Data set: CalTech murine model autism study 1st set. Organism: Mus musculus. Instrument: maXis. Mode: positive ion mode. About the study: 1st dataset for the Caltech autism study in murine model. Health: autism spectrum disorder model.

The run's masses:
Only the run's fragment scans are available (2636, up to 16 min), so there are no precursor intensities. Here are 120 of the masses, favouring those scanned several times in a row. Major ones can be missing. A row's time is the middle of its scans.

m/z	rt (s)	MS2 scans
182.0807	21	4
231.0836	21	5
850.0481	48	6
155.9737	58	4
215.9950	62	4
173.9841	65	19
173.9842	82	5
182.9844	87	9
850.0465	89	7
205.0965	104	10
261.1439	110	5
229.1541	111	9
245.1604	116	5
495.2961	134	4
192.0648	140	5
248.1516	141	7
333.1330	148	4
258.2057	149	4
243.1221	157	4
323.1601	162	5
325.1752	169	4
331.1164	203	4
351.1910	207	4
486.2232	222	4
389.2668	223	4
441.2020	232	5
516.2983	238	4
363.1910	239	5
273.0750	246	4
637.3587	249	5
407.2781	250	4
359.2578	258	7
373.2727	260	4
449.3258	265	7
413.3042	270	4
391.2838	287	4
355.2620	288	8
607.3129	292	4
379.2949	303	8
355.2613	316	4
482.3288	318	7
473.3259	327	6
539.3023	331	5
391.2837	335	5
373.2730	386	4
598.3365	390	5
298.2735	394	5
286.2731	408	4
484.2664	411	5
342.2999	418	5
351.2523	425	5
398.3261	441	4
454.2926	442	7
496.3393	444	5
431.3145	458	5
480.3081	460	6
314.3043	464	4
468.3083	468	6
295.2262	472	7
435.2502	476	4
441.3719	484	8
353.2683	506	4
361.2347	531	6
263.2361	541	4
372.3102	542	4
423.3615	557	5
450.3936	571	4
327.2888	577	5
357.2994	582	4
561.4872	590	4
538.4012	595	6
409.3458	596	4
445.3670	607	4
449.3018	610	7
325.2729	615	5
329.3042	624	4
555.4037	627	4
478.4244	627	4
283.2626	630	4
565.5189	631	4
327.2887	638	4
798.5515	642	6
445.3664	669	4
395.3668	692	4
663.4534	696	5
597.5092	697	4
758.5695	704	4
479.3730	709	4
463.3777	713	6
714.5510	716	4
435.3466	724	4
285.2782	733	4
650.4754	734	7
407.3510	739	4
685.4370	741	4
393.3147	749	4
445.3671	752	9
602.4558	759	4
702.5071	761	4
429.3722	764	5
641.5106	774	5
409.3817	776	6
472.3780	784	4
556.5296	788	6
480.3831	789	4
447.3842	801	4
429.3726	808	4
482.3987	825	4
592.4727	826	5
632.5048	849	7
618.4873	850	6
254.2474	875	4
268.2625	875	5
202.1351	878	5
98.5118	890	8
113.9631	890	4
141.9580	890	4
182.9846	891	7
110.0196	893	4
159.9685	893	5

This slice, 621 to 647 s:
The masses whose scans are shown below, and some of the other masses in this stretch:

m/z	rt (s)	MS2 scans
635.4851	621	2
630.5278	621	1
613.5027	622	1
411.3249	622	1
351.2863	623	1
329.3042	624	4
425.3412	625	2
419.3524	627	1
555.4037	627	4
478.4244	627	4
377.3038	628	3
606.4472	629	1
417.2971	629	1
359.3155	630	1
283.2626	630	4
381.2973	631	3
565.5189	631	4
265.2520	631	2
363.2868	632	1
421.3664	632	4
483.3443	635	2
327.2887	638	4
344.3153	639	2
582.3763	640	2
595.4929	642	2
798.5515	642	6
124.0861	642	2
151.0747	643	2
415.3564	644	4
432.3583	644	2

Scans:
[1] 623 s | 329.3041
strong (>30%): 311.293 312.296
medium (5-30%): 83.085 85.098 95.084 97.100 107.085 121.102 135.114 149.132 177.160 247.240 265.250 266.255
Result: Ion formula C20H41O3+; adduct and structure open. This ion alone may not settle the call. Estimated probability 0.94.
Fragment ions:
  311.293 C20H39O2+ (loss of H2O)
  247.240 C18H31+
  149.132 C11H17+
  107.085 C8H11+
  97.100 C7H13+
  95.084 C7H11+
  83.085 C6H11+

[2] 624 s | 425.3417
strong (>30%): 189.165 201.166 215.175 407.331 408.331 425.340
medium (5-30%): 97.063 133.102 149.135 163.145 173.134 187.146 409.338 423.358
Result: Ion formula probably C29H45O2+. Much of the strong signal is not assigned to this ion.

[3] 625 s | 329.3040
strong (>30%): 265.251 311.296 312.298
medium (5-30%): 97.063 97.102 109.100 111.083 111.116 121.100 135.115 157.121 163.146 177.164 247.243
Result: Ion formula C20H41O3+; adduct and structure open. This ion alone may not settle the call.

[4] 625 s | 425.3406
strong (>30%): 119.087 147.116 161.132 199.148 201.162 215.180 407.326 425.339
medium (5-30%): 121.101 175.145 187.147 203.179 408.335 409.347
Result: Ion formula C29H45O2+; adduct and structure open.

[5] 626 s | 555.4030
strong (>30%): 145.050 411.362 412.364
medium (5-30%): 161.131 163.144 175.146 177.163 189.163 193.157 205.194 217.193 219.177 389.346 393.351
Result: Mass differences fit C6H10O5 to 393.351.

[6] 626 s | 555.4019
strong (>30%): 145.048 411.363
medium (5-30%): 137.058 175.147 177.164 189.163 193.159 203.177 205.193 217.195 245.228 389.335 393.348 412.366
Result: Mass differences fit C6H10O5 to 393.348.

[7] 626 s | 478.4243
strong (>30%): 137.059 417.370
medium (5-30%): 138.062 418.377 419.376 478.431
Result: Candidate ion formulas, none certain: C30H56NO3+, score 0.74. Top candidate: [M+H]+ of C30H55NO3. If C30H56NO3+: fragments: 417.370 C28H49O2+, 137.059 C8H9O2+.

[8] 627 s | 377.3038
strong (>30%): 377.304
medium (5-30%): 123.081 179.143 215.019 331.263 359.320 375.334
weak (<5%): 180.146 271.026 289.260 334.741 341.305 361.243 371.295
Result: Ion formula probably C24H41O3+.

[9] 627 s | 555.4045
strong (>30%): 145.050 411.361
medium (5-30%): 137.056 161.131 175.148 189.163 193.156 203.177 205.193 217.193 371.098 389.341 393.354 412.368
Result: Ion formula probably C35H55O5+. Estimated probability 0.55.
Fragment ions:
  412.368 C29H48O+•
  411.361 C29H47O+
  389.341 C26H45O2+
  189.163 C14H21+
  175.148 C13H19+
  161.131 C12H17+
  145.050 C6H9O4+

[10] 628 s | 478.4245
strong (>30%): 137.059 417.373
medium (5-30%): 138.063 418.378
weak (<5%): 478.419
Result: Candidate ion formulas, none certain: C30H56NO3+, score 0.85. Top candidate: [M+H]+ of C30H55NO3. If C30H56NO3+: assigned ions: 417.373 C28H49O2+, 137.059 C8H9O2+.

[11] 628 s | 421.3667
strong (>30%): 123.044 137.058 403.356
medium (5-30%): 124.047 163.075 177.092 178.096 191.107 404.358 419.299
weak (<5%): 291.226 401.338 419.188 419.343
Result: Ion C27H49O3+, likely [M+H]+ of C27H48O3; structure open. A better scan would help confirm this. Estimated probability 0.73.
Fragment ions:
  403.356 C27H47O2+ (loss of H2O)
  191.107 C12H15O2+
  163.075 C10H11O2+
  123.044 C7H7O2+

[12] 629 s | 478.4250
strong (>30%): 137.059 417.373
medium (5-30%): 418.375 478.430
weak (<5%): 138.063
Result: Candidate ion formulas, none certain: C30H56NO3+, score 0.77. Top candidate: [M+H]+ of C30H55NO3. If C30H56NO3+: assigned ions: 417.373 C28H49O2+, 137.059 C8H9O2+.

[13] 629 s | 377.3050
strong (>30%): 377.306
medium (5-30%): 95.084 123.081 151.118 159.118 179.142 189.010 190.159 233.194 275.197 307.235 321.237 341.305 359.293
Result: Ion formula C24H41O3+; adduct and structure open.

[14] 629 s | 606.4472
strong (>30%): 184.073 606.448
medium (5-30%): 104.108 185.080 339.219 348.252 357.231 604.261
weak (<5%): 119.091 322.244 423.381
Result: Tentatively the lipid LPC 24:1 (C32H64NO7P, [M+H]+). A better scan would help confirm this. Estimated probability 0.56.
Fragment ions:
  606.448 precursor
  423.381 C27H51O3+
  185.080 C9H13O4+
  184.073 C5H15NO4P+

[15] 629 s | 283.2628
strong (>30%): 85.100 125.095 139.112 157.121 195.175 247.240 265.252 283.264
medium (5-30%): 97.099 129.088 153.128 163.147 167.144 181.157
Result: Ion formula C18H35O2+; adduct and structure open. A better scan would help confirm this.

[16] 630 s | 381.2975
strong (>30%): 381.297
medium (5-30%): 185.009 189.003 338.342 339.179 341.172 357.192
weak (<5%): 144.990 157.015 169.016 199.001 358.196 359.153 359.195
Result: Ion formula C21H42NaO4+; adduct and structure open. This ion alone may not settle the call.

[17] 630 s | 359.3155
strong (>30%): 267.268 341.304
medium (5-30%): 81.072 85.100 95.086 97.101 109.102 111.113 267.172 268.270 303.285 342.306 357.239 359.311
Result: Tentatively the lipid MG 18:0 (C21H42O4, [M+H]+). A better scan would help confirm this. Estimated probability 0.64.
Fragment ions:
  359.311 precursor
  341.304 C21H41O3+ (loss of H2O)
  267.268 C18H35O+ (loss of C3H8O3)
  97.101 C7H13+
  95.086 C7H11+
  85.100 C6H13+

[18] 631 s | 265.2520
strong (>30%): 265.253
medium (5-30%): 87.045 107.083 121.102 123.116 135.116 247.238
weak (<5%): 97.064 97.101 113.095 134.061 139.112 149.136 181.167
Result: Ion formula C18H33O+; adduct and structure open.

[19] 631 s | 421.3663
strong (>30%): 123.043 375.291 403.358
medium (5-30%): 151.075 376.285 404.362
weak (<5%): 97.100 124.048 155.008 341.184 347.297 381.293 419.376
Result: Ion formula probably C27H49O3+. A better scan would help confirm this. Estimated probability 0.78.
Fragment ions:
  151.075 C9H11O2+
  123.043 C7H7O2+

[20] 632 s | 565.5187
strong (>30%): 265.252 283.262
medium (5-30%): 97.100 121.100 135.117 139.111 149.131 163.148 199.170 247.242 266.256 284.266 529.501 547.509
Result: Ion formula C36H69O4+; adduct and structure open. Estimated probability 1.00. Class: Fatty Acyls.
Fragment ions:
  547.509 C36H67O3+ (loss of H2O)
  283.262 C18H35O2+
  265.252 C18H33O+
  247.242 C18H31+
  199.170 C12H23O2+
  163.148 C12H19+
  149.131 C11H17+
  139.111 C9H15O+
  135.117 C10H15+
  121.100 C9H13+
  97.100 C7H13+

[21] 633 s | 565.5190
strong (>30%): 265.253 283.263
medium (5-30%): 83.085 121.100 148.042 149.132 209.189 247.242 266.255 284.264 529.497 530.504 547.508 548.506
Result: Ion formula C36H69O4+; adduct and structure open. A better scan would help confirm this. Estimated probability 0.95.
Fragment ions:
  547.508 C36H67O3+ (loss of H2O)
  529.497 C36H65O2+ (loss of 2 H2O)
  283.263 C18H35O2+
  247.242 C18H31+
  209.189 C14H25O+
  149.132 C11H17+
  121.100 C9H13+
  83.085 C6H11+

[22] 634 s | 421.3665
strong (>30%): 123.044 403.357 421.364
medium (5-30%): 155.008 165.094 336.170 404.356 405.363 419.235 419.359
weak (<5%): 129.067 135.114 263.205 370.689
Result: Ion C27H49O3+, likely [M+H]+ of C27H48O3; structure open. Estimated probability 0.78.
Fragment ions:
  421.364 precursor
  403.357 C27H47O2+ (loss of H2O)
  123.044 C7H7O2+

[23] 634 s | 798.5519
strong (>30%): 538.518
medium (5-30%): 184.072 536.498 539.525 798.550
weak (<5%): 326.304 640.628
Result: Probably PI-Cer 34:0;O3, C40H80NO12P, as [M+H]+. Estimated probability 0.72.
Fragment ions:
  538.518 C34H68NO3+
  326.304 C20H40NO2+
  184.072 C5H15NO4P+

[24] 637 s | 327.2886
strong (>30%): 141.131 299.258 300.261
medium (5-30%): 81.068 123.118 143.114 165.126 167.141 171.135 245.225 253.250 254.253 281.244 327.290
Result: Ion formula probably C20H39O3+. Much of the strong signal is not assigned to this ion.

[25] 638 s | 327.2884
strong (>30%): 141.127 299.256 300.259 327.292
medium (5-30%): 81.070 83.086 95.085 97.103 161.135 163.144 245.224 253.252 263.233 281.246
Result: Ion C20H39O3+, likely [M+H]+ of C20H38O3; structure open. Estimated probability 0.95.
Fragment ions:
  299.256 C18H35O3+ (loss of C2H4)
  281.246 C18H33O2+ (loss of C2H6O)
  253.252 C17H33O+ (loss of C3H6O2)
  141.127 C9H17O+
  95.085 C7H11+
  83.086 C6H11+
  81.070 C6H9+
Chance of each structure for C20H38O3 [M+H]+:
  0.25 ethyl 10-oxooctadecanoate, CCCCCCCCC(=O)CCCCCCCCC(=O)OCC
  0.75 not listed

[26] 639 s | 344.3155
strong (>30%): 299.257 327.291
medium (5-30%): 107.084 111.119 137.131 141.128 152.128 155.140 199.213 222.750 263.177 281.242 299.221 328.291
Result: Elutes with scan 25, and together they fit one molecule, C20H38O3, as [M+H]+ there and [M+NH4]+ here. That would make the ion C20H42NO3+.

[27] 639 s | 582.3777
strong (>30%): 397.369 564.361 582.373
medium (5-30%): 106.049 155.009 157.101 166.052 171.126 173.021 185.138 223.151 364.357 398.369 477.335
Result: Ion formula probably C28H57NO9P+. A better scan would help confirm this.

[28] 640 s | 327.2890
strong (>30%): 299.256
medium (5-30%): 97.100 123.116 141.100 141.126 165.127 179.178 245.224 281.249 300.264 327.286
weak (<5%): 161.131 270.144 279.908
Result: Ion C20H39O3+, likely [M+H]+ of C20H38O3; structure open. Estimated probability 0.83.
Fragment ions:
  327.286 precursor
  299.256 C18H35O3+ (loss of C2H4)
  179.178 C13H23+
  165.127 C11H17O+
  161.131 C12H17+
  123.116 C9H15+
Chance of each structure for C20H38O3 [M+H]+:
  0.07 ethyl 3-oxooctadecanoate, CCCCCCCCCCCCCCCC(=O)CC(=O)OCC
  0.06 ethyl 8-(3-octyloxiran-2-yl)octanoate, CCCCCCCCC1OC1CCCCCCCC(=O)OCC
  0.03 ethyl 7-oxooctadecanoate, CCCCCCCCCCCC(=O)CCCCCC(=O)OCC
  0.03 ethyl 12-oxooctadecanoate, CCCCCCC(=O)CCCCCCCCCCC(=O)OCC
  0.81 not listed

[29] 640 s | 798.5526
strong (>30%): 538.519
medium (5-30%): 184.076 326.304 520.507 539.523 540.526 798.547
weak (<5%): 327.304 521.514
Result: Probably PI-Cer 34:0;O3, C40H80NO12P, as [M+H]+. Estimated probability 0.72.
Fragment ions:
  798.547 precursor
  538.519 C34H68NO3+
  520.507 C34H66NO2+
  327.304 C24H39+
  326.304 C20H40NO2+

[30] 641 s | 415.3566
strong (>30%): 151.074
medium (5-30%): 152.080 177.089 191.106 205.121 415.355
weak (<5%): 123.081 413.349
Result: Ion formula probably C28H47O2+. Estimated probability 0.87. Class: Prenol lipids.
Fragment ions:
  415.355 precursor
  205.121 C13H17O2+
  191.106 C12H15O2+
  151.074 C9H11O2+
  123.081 C8H11O+
Chance of each structure for C28H46O2 [M+H]+:
  0.28 CC(C)=CCCC(C)CCCC(C)CCCC1(C)CCc2cc(O)c(C)c(C)c2O1
  0.13 CC(C)=CCCC(C)CCCC(C)CCCC1(C)CCc2c(C)c(O)cc(C)c2O1
  0.59 not listed

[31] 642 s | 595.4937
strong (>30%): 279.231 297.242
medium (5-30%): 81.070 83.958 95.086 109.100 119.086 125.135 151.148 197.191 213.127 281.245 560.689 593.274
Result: Ion formula probably C36H67O6+. Estimated probability 0.61.
Fragment ions:
  297.242 C18H33O3+
  279.231 C18H31O2+
  213.127 C15H17O+
  151.148 C11H19+
  95.086 C7H11+
  81.070 C6H9+

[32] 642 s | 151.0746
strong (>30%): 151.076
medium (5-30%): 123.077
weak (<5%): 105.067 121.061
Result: Ion C9H11O2+, likely [M+H]+ of C9H10O2; structure open.

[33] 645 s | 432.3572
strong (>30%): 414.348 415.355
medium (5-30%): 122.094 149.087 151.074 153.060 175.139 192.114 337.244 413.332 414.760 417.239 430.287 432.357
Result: Candidate ion formulas, none certain: C26H46N3O2+, score 0.65. Top candidate: [M+H]+ of C26H45N3O2.

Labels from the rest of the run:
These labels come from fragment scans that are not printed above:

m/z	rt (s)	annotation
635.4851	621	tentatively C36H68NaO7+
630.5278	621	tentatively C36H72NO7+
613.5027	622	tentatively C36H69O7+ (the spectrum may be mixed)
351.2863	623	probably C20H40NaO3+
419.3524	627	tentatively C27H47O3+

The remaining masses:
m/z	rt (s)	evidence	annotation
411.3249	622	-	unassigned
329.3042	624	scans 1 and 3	probably C20H41O3+
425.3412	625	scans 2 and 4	tentatively C29H45O2+ (the spectrum may be mixed)
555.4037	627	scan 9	tentatively C35H55O5+
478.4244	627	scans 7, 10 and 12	unassigned
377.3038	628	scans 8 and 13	tentatively C24H41O3+
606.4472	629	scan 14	tentatively LPC 24:1, C32H64NO7P [M+H]+
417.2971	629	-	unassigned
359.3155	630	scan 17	tentatively MG 18:0, C21H42O4 [M+H]+
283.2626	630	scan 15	probably C18H35O2+
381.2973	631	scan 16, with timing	probably [M+Na]+ of the molecule that gives 359.3155 (tentatively MG 18:0)
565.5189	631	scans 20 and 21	C36H69O4+
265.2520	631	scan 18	probably C18H33O+
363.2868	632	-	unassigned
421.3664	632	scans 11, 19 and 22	probably C27H48O3 [M+H]+
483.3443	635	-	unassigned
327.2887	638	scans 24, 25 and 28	probably C20H38O3 [M+H]+
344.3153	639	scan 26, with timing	probably [M+NH4]+ of the molecule that gives 327.2887 (C20H38O3)
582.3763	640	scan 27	tentatively C28H57NO9P+
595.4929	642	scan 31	tentatively C36H67O6+
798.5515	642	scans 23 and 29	likely PI-Cer 34:0;O3, C40H80NO12P [M+H]+
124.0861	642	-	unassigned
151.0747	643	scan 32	probably C9H10O2 [M+H]+
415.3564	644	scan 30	tentatively C28H47O2+
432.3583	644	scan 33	unassigned

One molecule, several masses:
- At 630 s, 2 masses probably come from one molecule, tentatively MG 18:0 (C21H42O4): 359.3155 [M+H]+ and 381.2973 [M+Na]+.
- At 638 s, 2 masses probably come from one molecule, C20H38O3: 327.2887 [M+H]+ and 344.3153 [M+NH4]+.